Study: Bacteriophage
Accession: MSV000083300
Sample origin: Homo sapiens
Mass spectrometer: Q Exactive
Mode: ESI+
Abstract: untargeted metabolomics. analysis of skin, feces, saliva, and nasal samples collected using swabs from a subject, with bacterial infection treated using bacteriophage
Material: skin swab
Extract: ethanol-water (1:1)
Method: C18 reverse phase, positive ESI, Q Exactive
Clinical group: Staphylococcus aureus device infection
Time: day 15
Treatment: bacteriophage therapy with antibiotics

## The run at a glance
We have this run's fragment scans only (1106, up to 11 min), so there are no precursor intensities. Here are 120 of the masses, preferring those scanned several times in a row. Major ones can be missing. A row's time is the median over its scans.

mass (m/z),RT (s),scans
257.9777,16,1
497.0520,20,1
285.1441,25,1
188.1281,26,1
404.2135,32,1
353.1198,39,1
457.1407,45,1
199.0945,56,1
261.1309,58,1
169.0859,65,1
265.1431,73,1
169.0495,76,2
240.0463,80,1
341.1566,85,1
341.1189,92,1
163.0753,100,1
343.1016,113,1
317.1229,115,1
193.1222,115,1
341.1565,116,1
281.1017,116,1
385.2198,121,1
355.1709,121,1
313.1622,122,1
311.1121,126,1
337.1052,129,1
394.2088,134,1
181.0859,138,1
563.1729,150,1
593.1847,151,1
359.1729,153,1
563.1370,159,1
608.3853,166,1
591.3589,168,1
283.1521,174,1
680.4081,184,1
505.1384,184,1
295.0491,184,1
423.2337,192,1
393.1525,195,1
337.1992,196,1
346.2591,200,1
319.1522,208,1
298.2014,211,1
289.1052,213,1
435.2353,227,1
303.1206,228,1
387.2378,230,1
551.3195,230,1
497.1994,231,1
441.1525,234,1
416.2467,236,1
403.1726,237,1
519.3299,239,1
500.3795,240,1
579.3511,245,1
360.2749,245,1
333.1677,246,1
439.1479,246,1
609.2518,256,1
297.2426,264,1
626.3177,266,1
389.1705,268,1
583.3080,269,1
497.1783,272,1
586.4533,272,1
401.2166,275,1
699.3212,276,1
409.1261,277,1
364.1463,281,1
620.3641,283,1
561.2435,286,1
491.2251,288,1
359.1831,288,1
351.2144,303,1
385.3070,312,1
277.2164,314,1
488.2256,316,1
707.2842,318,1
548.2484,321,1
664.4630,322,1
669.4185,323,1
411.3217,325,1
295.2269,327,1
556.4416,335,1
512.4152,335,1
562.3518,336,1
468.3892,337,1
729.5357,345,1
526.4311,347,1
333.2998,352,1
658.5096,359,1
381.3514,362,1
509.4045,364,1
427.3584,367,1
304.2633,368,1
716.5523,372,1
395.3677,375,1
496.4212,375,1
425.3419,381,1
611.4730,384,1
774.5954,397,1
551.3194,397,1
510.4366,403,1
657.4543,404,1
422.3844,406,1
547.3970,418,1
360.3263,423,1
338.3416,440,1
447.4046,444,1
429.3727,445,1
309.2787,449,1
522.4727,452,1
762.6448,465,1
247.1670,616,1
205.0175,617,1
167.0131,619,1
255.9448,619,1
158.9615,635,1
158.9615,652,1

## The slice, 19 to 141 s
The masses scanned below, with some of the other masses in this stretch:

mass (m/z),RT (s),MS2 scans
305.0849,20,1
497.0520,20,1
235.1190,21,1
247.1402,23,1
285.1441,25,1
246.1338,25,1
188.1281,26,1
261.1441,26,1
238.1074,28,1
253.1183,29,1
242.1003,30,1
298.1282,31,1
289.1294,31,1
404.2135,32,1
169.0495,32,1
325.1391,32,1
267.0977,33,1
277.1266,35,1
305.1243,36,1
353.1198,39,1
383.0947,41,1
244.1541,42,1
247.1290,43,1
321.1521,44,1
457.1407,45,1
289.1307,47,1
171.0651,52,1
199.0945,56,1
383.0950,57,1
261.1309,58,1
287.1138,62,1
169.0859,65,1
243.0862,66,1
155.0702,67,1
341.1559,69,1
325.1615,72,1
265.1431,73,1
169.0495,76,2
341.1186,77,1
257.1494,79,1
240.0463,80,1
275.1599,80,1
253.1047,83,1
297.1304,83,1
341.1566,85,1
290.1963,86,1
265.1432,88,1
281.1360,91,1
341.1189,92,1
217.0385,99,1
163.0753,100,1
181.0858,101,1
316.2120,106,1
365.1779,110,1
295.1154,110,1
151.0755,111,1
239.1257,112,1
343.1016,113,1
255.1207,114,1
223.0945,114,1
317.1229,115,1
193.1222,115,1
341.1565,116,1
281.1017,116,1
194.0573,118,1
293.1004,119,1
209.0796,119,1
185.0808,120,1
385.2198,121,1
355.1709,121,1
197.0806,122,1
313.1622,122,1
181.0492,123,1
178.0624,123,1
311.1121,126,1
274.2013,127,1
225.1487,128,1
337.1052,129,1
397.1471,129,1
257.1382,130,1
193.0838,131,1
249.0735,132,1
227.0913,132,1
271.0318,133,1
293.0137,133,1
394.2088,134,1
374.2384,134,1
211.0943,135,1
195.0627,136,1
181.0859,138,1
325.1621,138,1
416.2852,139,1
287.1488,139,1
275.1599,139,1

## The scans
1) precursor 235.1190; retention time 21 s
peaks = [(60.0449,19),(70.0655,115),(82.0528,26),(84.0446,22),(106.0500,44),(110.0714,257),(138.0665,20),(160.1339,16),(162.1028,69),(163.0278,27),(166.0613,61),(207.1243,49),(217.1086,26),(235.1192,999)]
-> The ion is C11H15N4O2+. Class: Carboxylic acids and derivatives.
Fragment ions:
  60.0449 C2H6NO+ (loss of C9H9N3O)
  70.0655 C4H8N+ (loss of C7H7N3O2)
  84.0446 C4H6NO+ (loss of C7H9N3O)
  110.0714 C5H8N3+ (loss of C6H7NO2)
  138.0665 C6H8N3O+ (loss of C5H7NO)
  162.1028 C9H12N3+ (loss of C2H3NO2)
  166.0613 C7H8N3O2+ (loss of C4H7N)
  207.1243 C10H15N4O+ (loss of CO)
  217.1086 C11H13N4O+ (loss of H2O)
  235.1192 C11H15N4O2+ precursor

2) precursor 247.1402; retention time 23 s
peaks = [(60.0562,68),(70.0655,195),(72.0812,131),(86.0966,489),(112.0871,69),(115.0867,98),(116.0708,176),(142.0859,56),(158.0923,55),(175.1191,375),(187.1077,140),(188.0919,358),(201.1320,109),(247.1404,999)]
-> Ion C9H19N4O4+, likely [M+H]+ of C9H18N4O4; structure open. Class: Carboxylic acids and derivatives.
Candidates for C9H18N4O4 [M+H]+, with the chance of each:
  CC(O)C(=O)NC(CCCNC(=N)N)C(=O)O (in silico) (0.17)
  Octopine, CC(NC(CCCNC(=N)N)C(=O)O)C(=O)O (0.03)
  other (0.80)
Fragment ions:
  70.0655 C4H8N+ (loss of C5H11N3O4)
  72.0812 C4H10N+ (loss of C5H9N3O4)
  86.0966 C5H12N+ (loss of C4H7N3O4)
  112.0871 C5H10N3+ (loss of C4H9NO4)
  115.0867 C5H11N2O+ (loss of C4H8N2O3)
  116.0708 C5H10NO2+ (loss of C4H9N3O2)
  142.0859 C7H12NO2+ (loss of C2H7N3O2)
  158.0923 C6H12N3O2+ (loss of C3H7NO2)
  175.1191 C6H15N4O2+ (loss of C3H4O2)
  187.1077 C8H15N2O3+ (loss of CH4N2O)
  188.0919 C8H14NO4+ (loss of CH5N3)
  247.1404 C9H19N4O4+ precursor

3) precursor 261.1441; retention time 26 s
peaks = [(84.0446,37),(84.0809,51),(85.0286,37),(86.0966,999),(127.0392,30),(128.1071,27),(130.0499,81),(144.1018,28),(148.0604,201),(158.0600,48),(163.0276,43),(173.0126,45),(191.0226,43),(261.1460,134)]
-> Formula C11H20N2O5, ion [M+H]+. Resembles Leu-Glu (CC(C)CC(N)C(=O)NC(CCC(=O)O)C(=O)O) but not peak for peak; possibly an isomer. Compound class: Carboxylic acids and derivatives.
Fragment ions:
  84.0446 C4H6NO+ (loss of C7H15NO4)
  84.0809 C5H10N+ (loss of C6H11NO5)
  85.0286 C4H5O2+ (loss of C7H16N2O3)
  86.0966 C5H12N+ (loss of C6H9NO5)
  130.0499 C5H8NO3+ (loss of C6H13NO2)
  148.0604 C5H10NO4+ (loss of C6H11NO)
  261.1460 C11H21N2O5+ precursor

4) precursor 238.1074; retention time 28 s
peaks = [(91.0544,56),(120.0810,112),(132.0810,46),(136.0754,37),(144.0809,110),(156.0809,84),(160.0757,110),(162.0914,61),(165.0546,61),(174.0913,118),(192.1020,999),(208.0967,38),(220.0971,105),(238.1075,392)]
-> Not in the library, but it fragments like a known compound (O=C(O)C(Cc1ccccc1)NCC(O)CO) offset by -2.0157 = -H2. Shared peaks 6, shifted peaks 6. That gives C12H15NO4 ([M+H]+). The formula is firmer than the structure.
Fragment ions:
  91.0544 C7H7+ (loss of C5H9NO4)
  120.0810 C8H10N+ (loss of C4H6O4)
  132.0810 C9H10N+ (loss of C3H6O4)
  144.0809 C10H10N+ (loss of C2H6O4)
  156.0809 C11H10N+
  174.0913 C11H12NO+ (loss of CH2O2 + H2O)
  192.1020 C11H14NO2+ (loss of CH2O2)
  220.0971 C12H14NO3+ (loss of H2O)
  238.1075 C12H16NO4+ precursor

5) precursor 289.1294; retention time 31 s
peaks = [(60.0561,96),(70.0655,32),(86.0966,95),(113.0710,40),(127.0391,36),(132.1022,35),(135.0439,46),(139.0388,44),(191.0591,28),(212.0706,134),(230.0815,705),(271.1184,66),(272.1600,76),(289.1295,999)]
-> Tentative composition C14H17N4O3+.
Fragment ions:
  70.0655 C4H8N+
  86.0966 C5H12N+
  113.0710 C5H9N2O+ (loss of C9H8N2O2)
  127.0391 C6H7O3+ (loss of C8H10N4)
  135.0439 C8H7O2+ (loss of C6H10N4O)
  139.0388 C7H7O3+ (loss of C7H10N4)
  212.0706 C13H10NO2+ (loss of CH7N3O)
  230.0815 C13H12NO3+ (loss of CH5N3)
  271.1184 C14H15N4O2+ (loss of H2O)
  289.1295 C14H17N4O3+ precursor

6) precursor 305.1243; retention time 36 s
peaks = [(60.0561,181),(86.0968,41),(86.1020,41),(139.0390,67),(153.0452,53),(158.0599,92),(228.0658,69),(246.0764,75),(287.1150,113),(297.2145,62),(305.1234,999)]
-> Tentative composition C14H17N4O4+.
Fragment ions:
  86.0968 C5H12N+
  139.0390 C7H7O3+ (loss of C7H10N4O)
  158.0599 C10H8NO+ (loss of C4H9N3O3)
  228.0658 C13H10NO3+ (loss of CH7N3O)
  246.0764 C13H12NO4+ (loss of CH5N3)
  287.1150 C14H15N4O3+ (loss of H2O)
  305.1234 C14H17N4O4+ precursor

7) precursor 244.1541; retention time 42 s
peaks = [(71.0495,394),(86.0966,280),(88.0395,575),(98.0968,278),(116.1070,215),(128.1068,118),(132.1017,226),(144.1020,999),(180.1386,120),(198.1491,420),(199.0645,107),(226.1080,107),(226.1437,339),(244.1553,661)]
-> The ion is C12H22NO4+. Class: Carboxylic acids and derivatives.
Fragment ions:
  71.0495 C4H7O+ (loss of C8H15NO3)
  86.0966 C5H12N+ (loss of C7H10O4)
  88.0395 C3H6NO2+ (loss of C9H16O2)
  98.0968 C6H12N+ (loss of C6H10O4)
  116.1070 C6H14NO+ (loss of C6H8O3)
  128.1068 C7H14NO+ (loss of C5H8O3)
  132.1017 C6H14NO2+ (loss of C6H8O2)
  144.1020 C7H14NO2+ (loss of C5H8O2)
  180.1386 C11H18NO+ (loss of CH2O2 + H2O)
  198.1491 C11H20NO2+ (loss of CH2O2)
  226.1437 C12H20NO3+ (loss of H2O)
  244.1553 C12H22NO4+ precursor

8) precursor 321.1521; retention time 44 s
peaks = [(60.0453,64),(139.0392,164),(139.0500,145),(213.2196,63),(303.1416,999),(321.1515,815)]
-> The ion is C12H26NaO8+.
Fragment ions:
  139.0392 C7H7O3+
  303.1416 C12H24NaO7+ (loss of H2O)
  321.1515 C12H26NaO8+ precursor

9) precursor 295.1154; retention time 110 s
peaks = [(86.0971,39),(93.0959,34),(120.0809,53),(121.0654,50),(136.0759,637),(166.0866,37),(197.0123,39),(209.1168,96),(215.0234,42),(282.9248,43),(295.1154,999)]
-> Tentative composition C13H20NaO6+. Another ion of the same compound would help confirm this.

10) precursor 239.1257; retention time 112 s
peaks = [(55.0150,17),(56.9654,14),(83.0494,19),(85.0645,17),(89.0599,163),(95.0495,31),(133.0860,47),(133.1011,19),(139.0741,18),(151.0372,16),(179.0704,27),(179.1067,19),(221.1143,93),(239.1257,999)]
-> Ion C11H20NaO4+, likely [M+Na]+ of C11H20O4; structure open. A better scan would help confirm this.
Fragment ions:
  55.0150 CH4NaO+ (loss of C10H16O3)
  83.0494 C5H7O+ (loss of C6H13NaO3)
  85.0645 C5H9O+ (loss of C6H11NaO3)
  89.0599 C4H9O2+ (loss of C7H11NaO2)
  95.0495 C6H7O+
  133.0860 C6H13O3+ (loss of C5H7NaO)
  133.1011 C10H13+
  139.0741 C6H12NaO2+ (loss of C5H8O2)
  151.0372 C6H8NaO3+ (loss of C5H12O)
  179.1067 C11H15O2+
  221.1143 C11H18NaO3+ (loss of H2O)
  239.1257 C11H20NaO4+ precursor

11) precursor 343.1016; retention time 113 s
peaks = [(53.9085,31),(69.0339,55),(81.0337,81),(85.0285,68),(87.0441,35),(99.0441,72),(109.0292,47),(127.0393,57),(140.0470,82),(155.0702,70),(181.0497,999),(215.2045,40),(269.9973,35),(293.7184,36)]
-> [M+H-H2O]+ of C15H20O10; a weak lead is COc1cc(C(=O)OCC2OC(O)C(O)C(O)C2O)cc(OC)c1O or something close to it.
Fragment ions:
  69.0339 C4H5O+
  81.0337 C5H5O+
  85.0285 C4H5O2+
  99.0441 C5H7O2+
  109.0292 C6H5O2+
  127.0393 C6H7O3+
  155.0702 C8H11O3+ (loss of C7H8O6)
  181.0497 C9H9O4+ (loss of C6H10O5)

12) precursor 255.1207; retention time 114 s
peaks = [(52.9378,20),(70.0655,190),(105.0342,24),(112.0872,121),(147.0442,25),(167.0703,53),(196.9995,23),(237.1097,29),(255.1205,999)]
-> Neutral losses: H2O to 237.1097. Low-mass fragments fit 112.0872 C5H10N3+, 70.0655 C4H8N+. Often a marker: 70.0655 (proline immonium); isomers are possible.

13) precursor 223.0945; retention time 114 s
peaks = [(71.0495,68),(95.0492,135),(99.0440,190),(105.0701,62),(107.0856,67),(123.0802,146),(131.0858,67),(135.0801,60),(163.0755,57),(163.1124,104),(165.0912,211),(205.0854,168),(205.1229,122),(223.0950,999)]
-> Ion C10H16NaO4+, likely [M+Na]+ of C10H16O4; structure open.
Fragment ions:
  71.0495 C4H7O+ (loss of C6H9NaO3)
  95.0492 C6H7O+ (loss of C4H9NaO3)
  99.0440 C5H7O2+ (loss of C5H9NaO2)
  105.0701 C8H9+
  107.0856 C8H11+ (loss of C2H5NaO4)
  123.0802 C8H11O+ (loss of C2H5NaO3)
  131.0858 C10H11+
  135.0801 C9H11O+
  163.0755 C10H11O2+
  165.0912 C10H13O2+
  223.0950 C10H16NaO4+ precursor

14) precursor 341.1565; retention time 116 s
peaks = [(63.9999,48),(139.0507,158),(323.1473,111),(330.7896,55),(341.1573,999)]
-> Tentative composition C15H26NaO7+. A better scan would help confirm this.

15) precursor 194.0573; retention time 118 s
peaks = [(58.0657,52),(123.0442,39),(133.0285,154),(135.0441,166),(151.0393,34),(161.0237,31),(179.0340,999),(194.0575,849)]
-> Probably not a sample metabolite as such: calcium adduct ion, CaC4H14N2O4+.

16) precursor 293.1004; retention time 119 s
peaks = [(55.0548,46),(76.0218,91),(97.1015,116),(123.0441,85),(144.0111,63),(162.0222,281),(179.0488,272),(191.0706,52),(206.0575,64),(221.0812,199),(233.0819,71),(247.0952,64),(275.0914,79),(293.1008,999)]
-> Neutral losses: CH2O2 to 247.0952. Low-mass fragments fit 123.0441 C7H7O2+, 97.1015 C7H13+, 55.0548 C4H7+.

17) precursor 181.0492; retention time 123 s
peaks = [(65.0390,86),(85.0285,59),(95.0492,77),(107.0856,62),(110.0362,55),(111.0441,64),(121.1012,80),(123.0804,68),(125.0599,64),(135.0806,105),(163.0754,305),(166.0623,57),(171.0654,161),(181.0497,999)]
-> The ion is C9H9O4+.

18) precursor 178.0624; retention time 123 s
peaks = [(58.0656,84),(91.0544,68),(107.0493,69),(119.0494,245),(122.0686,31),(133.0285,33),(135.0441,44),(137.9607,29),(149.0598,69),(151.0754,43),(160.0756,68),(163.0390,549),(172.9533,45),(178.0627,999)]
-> Probably not a sample metabolite as such: calcium adduct ion, CaC4H14N2O3+.

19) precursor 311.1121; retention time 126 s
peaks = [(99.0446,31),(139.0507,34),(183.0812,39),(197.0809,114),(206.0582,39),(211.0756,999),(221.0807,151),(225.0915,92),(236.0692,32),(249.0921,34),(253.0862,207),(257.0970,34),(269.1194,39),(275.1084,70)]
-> Tentative composition C15H19O7+.
Fragment ions:
  197.0809 C10H13O4+ (loss of C5H6O3)
  211.0756 C14H11O2+
  221.0807 C12H13O4+ (loss of C3H6O3)

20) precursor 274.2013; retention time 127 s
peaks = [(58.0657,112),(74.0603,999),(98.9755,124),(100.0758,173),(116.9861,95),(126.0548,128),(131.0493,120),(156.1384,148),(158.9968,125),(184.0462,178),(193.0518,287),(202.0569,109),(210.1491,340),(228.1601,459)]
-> Tentative formulas, best first: C14H28NO4+ 0.37. Neutral losses: C2H6O to 228.1601. Low-mass fragments fit 156.1384 C9H18NO+, 100.0758 C5H10NO+, 74.0603 C3H8NO+, 58.0657 C3H8N+.

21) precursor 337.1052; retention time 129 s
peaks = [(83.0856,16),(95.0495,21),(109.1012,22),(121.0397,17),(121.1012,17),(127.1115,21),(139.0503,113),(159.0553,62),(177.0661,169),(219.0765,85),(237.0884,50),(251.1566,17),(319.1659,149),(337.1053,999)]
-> Tentative composition C18H18NaO5+. Another ion of the same compound would help confirm this.

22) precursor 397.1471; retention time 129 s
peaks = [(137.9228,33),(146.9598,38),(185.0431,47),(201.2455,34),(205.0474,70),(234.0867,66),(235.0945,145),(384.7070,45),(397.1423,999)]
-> Neutral losses: C6H10O5 to 235.0945.

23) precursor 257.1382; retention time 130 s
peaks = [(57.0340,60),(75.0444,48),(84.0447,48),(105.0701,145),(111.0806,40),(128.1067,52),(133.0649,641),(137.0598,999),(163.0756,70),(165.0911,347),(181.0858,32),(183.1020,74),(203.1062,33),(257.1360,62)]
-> Tentatively 2-[4-(3-Hydroxypropyl)-2-methoxyphenoxy]-1,3-propanediol, COc1cc(CCCO)ccc1OC(CO)CO (C13H20O5, [M+H]+).
Candidates for C13H20O5 [M+H]+, with the chance of each:
  2-[4-(3-Hydroxypropyl)-2-methoxyphenoxy]-1,3-propanediol, COc1cc(CCCO)ccc1OC(CO)CO (0.64)
  other (0.36)
Fragment ions:
  57.0340 C3H5O+
  75.0444 C3H7O2+ (loss of C10H14O3)
  105.0701 C8H9+ (loss of C5H12O5)
  111.0806 C7H11O+ (loss of C6H10O4)
  133.0649 C9H9O+
  137.0598 C8H9O2+ (loss of C5H12O3)
  163.0756 C10H11O2+
  165.0911 C10H13O2+ (loss of C3H8O3)
  183.1020 C10H15O3+ (loss of C3H6O2)
  257.1360 C13H21O5+ precursor

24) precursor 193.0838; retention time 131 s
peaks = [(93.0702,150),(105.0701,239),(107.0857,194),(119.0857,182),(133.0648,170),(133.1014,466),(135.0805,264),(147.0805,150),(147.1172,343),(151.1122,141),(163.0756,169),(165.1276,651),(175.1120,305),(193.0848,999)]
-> Tentative composition C9H14NaO3+.

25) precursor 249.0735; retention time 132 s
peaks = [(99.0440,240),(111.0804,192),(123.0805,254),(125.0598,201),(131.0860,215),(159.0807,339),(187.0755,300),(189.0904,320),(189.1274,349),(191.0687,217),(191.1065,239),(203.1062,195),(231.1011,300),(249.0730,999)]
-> Ion C11H14NaO5+, likely [M+Na]+ of C11H14O5; structure open. Another ion of the same compound would help confirm this.
Fragment ions:
  99.0440 C5H7O2+ (loss of C6H7NaO3)
  111.0804 C7H11O+ (loss of C4H3NaO4)
  123.0805 C8H11O+ (loss of C3H3NaO4)
  125.0598 C7H9O2+ (loss of C4H5NaO3)
  131.0860 C10H11+ (loss of CH3NaO5)
  191.0687 C9H12NaO3+ (loss of C2H2O2)
  249.0730 C11H14NaO5+ precursor

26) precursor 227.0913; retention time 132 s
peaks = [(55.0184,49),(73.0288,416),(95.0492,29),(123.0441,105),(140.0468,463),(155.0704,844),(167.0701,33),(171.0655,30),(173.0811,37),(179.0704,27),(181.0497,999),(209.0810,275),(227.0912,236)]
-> Elutes with scan 25, and the two masses fit one molecule, C11H14O5, as [M+Na]+ there and [M+H]+ here. [M+H]+ of C11H14O5, probably COc1cc(C(=O)CCO)cc(OC)c1O. Class: Organooxygen compounds.
Candidates for C11H14O5 [M+H]+, with the chance of each:
  COc1cc(C(=O)CCO)cc(OC)c1O (0.73)
  other (0.27)
Fragment ions:
  55.0184 C3H3O+ (loss of C8H12O4)
  73.0288 C3H5O2+ (loss of C8H10O3)
  123.0441 C7H7O2+ (loss of C4H8O3)
  140.0468 C7H8O3+•
  155.0704 C8H11O3+ (piece *c1cc(OC)c(O)c(OC)c1)
  181.0497 C9H9O4+ (loss of C2H6O)
  209.0810 C11H13O4+ (loss of H2O)
  227.0912 C11H15O5+ precursor

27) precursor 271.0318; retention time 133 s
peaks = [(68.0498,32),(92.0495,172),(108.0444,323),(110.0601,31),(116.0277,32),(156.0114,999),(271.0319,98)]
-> [M+H]+, C9H10N4O2S2, Cc1nnc(NS(=O)(=O)c2ccc(N)cc2)s1, sulfamethizole [level 2] No standard was run, so an isomer is possible. Compound class: Benzene and substituted derivatives.
Fragment ions:
  92.0495 C6H6N+ (piece *c1ccc(N)cc1)
  108.0444 C6H6NO+ (loss of C3H5N3OS2)
  110.0601 C6H8NO+ (loss of C3H3N3OS2)
  116.0277 C3H6N3S+ (loss of C6H5NO2S)
  156.0114 C6H6NO2S+ (piece *S(=O)(=O)c1ccc(N)cc1)
  271.0319 C9H11N4O2S2+ precursor

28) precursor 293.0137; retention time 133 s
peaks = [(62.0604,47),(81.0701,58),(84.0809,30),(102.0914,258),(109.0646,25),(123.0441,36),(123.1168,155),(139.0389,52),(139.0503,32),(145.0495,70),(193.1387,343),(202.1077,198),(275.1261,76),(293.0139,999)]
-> Elutes with scan 27, and the two masses fit one molecule, C9H10N4O2S2, as [M+H]+ there and [M+Na]+ here. The ion is then C9H10N4NaO2S2+.

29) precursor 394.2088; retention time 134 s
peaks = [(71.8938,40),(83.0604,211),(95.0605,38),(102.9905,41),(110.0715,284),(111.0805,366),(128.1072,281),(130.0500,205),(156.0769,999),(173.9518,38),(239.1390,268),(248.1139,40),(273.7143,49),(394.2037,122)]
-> Ion C18H28N5O5+, likely [M+H]+ of C18H27N5O5; structure open. Class: Carboxylic acids and derivatives.
Candidates for C18H27N5O5 [M+H]+, with the chance of each:
  CCCCC=CC(=O)NC(CCC(N)=O)C(=O)NC(Cc1cnc[nH]1)C(=O)O (in silico) (0.13)
  other (0.87)
Fragment ions:
  83.0604 C4H7N2+
  110.0715 C5H8N3+
  111.0805 C7H11O+
  128.1072 C7H14NO+
  130.0500 C5H8NO3+
  156.0769 C6H10N3O2+
  239.1390 C12H19N2O3+ (loss of C6H9N3O2)
  248.1139 C11H14N5O2+ (loss of C7H14O3)

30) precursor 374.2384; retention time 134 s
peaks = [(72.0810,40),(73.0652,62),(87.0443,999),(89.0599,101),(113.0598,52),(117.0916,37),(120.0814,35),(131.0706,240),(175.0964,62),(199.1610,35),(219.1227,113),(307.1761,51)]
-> Tentative composition C15H36NO9+.
Candidates for C15H32O9 [M+NH4]+, with the chance of each:
  COC(O)COCCOCCOCCOCCOCCOCCO (0.41)
  other (0.59)
Fragment ions:
  73.0652 C4H9O+
  87.0443 C4H7O2+
  89.0599 C4H9O2+
  113.0598 C6H9O2+
  131.0706 C6H11O3+
  175.0964 C8H15O4+
  307.1761 C14H27O7+

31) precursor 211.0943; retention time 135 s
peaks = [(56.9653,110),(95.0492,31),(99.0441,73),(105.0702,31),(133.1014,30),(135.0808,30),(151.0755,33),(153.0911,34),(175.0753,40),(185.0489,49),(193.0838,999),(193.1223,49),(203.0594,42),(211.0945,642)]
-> Ion C9H16NaO4+, likely [M+Na]+ of C9H16O4; structure open.
Fragment ions:
  99.0441 C5H7O2+ (loss of C4H9NaO2)
  193.0838 C9H14NaO3+ (loss of H2O)
  211.0945 C9H16NaO4+ precursor

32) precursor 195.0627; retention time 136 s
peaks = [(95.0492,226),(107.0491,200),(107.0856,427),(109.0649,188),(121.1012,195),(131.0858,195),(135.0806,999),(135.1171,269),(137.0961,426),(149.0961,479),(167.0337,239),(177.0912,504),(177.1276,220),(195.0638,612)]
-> Tentative composition C8H12NaO4+.

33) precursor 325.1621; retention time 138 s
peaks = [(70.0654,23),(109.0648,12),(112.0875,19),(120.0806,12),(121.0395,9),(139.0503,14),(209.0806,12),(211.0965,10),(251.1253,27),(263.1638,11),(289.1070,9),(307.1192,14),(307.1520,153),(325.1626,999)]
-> Tentative formulas, best first: C13H21N6O4+ 0.86. If right, neutral C13H20N6O4, [M+H]+. If C13H21N6O4+: assigned ions: 307.1520 C13H19N6O3+, 251.1253 C10H15N6O2+, 139.0503 C6H7N2O2+, 121.0395 C6H5N2O+, 120.0806 C8H10N+, 112.0875 C5H10N3+, 109.0648 C7H9O+, 70.0654 C4H8N+. Neutral losses: H2O to 307.1520.

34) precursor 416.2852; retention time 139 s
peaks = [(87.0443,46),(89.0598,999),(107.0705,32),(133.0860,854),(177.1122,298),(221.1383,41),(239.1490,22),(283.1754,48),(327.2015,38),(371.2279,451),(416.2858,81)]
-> Ion C18H42NO9+, likely [M+NH4]+ of C18H38O9; structure open. Class: Organooxygen compounds.
Candidates for C18H38O9 [M+NH4]+, with the chance of each:
  3,6,9,12,15,18,21,24-octaoxahexacosan-1-ol, CCOCCOCCOCCOCCOCCOCCOCCOCCO (0.41)
  other (0.59)
Fragment ions:
  87.0443 C4H7O2+
  89.0598 C4H9O2+
  133.0860 C6H13O3+
  177.1122 C8H17O4+
  221.1383 C10H21O5+
  283.1754 C12H27O7+ (loss of C6H15NO2)
  371.2279 C16H35O9+ (loss of C2H7N)
  416.2858 C18H42NO9+ precursor

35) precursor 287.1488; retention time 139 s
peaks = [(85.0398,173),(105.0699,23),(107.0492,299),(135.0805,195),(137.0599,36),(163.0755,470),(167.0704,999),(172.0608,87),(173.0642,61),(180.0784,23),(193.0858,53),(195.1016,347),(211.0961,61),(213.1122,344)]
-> Tentatively COc1cc(CCCO)cc(OC)c1OC(CO)CO (C14H22O6, [M+H]+). Class: Benzene and substituted derivatives.
Candidates for C14H22O6 [M+H]+, with the chance of each:
  COc1cc(CCCO)cc(OC)c1OC(CO)CO (0.67)
  other (0.33)
Fragment ions:
  107.0492 C7H7O+ (loss of C7H16O5)
  135.0805 C9H11O+ (loss of C5H12O5)
  167.0704 C9H11O3+ (loss of C5H12O3)
  193.0858 C11H13O3+
  195.1016 C11H15O3+ (loss of C3H8O3)
  211.0961 C11H15O4+ (loss of C3H8O2)
  213.1122 C11H17O4+ (loss of C3H6O2)

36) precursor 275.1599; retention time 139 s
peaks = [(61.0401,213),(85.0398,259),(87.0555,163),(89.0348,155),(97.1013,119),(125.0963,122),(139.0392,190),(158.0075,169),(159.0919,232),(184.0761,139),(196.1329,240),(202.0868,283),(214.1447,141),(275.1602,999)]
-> Tentative formulas, best first: C12H23N2O5+ 0.36. Low-mass fragments fit 125.0963 C8H13O+, 97.1013 C7H13+, 87.0555 C3H7N2O+, 85.0398 C3H5N2O+.

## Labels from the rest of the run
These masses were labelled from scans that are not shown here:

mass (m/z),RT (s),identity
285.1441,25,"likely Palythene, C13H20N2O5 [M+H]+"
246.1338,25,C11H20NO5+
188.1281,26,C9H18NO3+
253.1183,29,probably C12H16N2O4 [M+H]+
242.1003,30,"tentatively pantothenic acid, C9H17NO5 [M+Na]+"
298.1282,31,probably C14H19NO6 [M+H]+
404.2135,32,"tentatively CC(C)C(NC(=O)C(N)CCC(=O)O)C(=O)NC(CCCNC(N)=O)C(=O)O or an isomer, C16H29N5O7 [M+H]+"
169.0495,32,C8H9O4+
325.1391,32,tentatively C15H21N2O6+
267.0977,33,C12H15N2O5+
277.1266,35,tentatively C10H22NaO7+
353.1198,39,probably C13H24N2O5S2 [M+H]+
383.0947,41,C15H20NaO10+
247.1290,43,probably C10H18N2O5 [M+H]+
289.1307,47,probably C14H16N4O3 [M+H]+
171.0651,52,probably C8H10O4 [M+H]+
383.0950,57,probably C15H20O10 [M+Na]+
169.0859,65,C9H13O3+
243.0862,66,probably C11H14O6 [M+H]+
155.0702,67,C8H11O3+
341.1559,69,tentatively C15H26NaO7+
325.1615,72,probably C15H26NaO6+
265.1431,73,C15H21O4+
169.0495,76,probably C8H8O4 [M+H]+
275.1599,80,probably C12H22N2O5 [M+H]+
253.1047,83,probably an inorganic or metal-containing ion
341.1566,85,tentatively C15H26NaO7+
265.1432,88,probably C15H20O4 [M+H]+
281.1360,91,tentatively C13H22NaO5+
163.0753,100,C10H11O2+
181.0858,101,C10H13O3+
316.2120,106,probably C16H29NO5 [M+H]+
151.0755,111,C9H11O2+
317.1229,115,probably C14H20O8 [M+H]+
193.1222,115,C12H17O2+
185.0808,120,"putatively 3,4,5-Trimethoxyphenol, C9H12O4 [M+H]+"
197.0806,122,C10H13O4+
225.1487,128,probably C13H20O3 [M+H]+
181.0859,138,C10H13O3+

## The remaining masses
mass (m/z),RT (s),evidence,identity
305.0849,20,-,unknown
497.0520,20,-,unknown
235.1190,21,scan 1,C11H15N4O2+
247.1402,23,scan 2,probably C9H18N4O4 [M+H]+
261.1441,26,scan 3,"tentatively Leu-Glu or an isomer, C11H20N2O5 [M+H]+"
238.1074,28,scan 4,probably C12H15NO4 [M+H]+
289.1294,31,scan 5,tentatively C14H17N4O3+
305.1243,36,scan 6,tentatively C14H17N4O4+
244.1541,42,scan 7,C12H22NO4+
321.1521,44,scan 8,C12H26NaO8+
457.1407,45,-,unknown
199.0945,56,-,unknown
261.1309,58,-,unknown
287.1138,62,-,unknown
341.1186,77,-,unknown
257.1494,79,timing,probably [M+H-H2O]+ of the molecule that gives 275.1599 (C12H22N2O5)
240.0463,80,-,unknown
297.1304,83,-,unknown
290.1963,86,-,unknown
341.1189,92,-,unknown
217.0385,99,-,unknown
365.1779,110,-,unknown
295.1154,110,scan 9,tentatively C13H20NaO6+
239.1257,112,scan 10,probably C11H20O4 [M+Na]+
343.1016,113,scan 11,"tentatively COc1cc(C(=O)OCC2OC(O)C(O)C(O)C2O)cc(OC)c1O or an isomer, C15H20O10 [M+H-H2O]+"
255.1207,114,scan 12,unknown
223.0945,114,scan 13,probably C10H16O4 [M+Na]+
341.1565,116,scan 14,tentatively C15H26NaO7+
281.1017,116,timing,probably [M+H-2H2O]+ of the molecule that gives 317.1229 (C14H20O8)
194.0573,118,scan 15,probably a calcium adduct ion
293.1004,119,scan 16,unknown
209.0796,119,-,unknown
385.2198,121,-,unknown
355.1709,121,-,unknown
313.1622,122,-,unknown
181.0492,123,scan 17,probably C9H9O4+
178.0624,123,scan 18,probably a calcium adduct ion
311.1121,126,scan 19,tentatively C15H19O7+
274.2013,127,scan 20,unknown
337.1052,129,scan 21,tentatively C18H18NaO5+
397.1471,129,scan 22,unknown
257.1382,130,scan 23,"tentatively 2-[4-(3-Hydroxypropyl)-2-methoxyphenoxy]-1,3-propanediol, C13H20O5 [M+H]+"
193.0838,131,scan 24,tentatively C9H14NaO3+
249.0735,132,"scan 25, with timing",probably [M+Na]+ of the molecule that gives 227.0913 (likely COc1cc(C(=O)CCO)cc(OC)c1O)
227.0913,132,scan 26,"likely COc1cc(C(=O)CCO)cc(OC)c1O, C11H14O5 [M+H]+"
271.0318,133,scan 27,"putatively sulfamethizole, C9H10N4O2S2 [M+H]+, often an added standard"
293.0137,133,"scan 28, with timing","probably [M+Na]+ of the molecule that gives 271.0318 (putatively sulfamethizole), often an added standard"
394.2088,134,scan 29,probably C18H27N5O5 [M+H]+
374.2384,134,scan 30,tentatively C15H36NO9+
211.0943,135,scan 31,probably C9H16O4 [M+Na]+
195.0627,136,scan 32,tentatively C8H12NaO4+
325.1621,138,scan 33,unknown
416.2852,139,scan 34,"probably C18H38O9 [M+NH4]+, in a PEG-type series, so probably a contaminant"
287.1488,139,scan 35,"tentatively COc1cc(CCCO)cc(OC)c1OC(CO)CO, C14H22O6 [M+H]+"
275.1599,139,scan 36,unknown

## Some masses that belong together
- At 80 s, 2 masses probably come from one molecule, C12H22N2O5: 275.1599 [M+H]+ and 257.1494 [M+H-H2O]+.
- At 115 s, 2 masses probably come from one molecule, C14H20O8: 317.1229 [M+H]+ and 281.1017 [M+H-2H2O]+.
- At 132 s, 2 masses probably come from one molecule, likely COc1cc(C(=O)CCO)cc(OC)c1O (C11H14O5): 227.0913 [M+H]+ and 249.0735 [M+Na]+.
- At 133 s, 2 masses probably come from one molecule, putatively sulfamethizole (C9H10N4O2S2), often an added standard: 271.0318 [M+H]+ and 293.0137 [M+Na]+.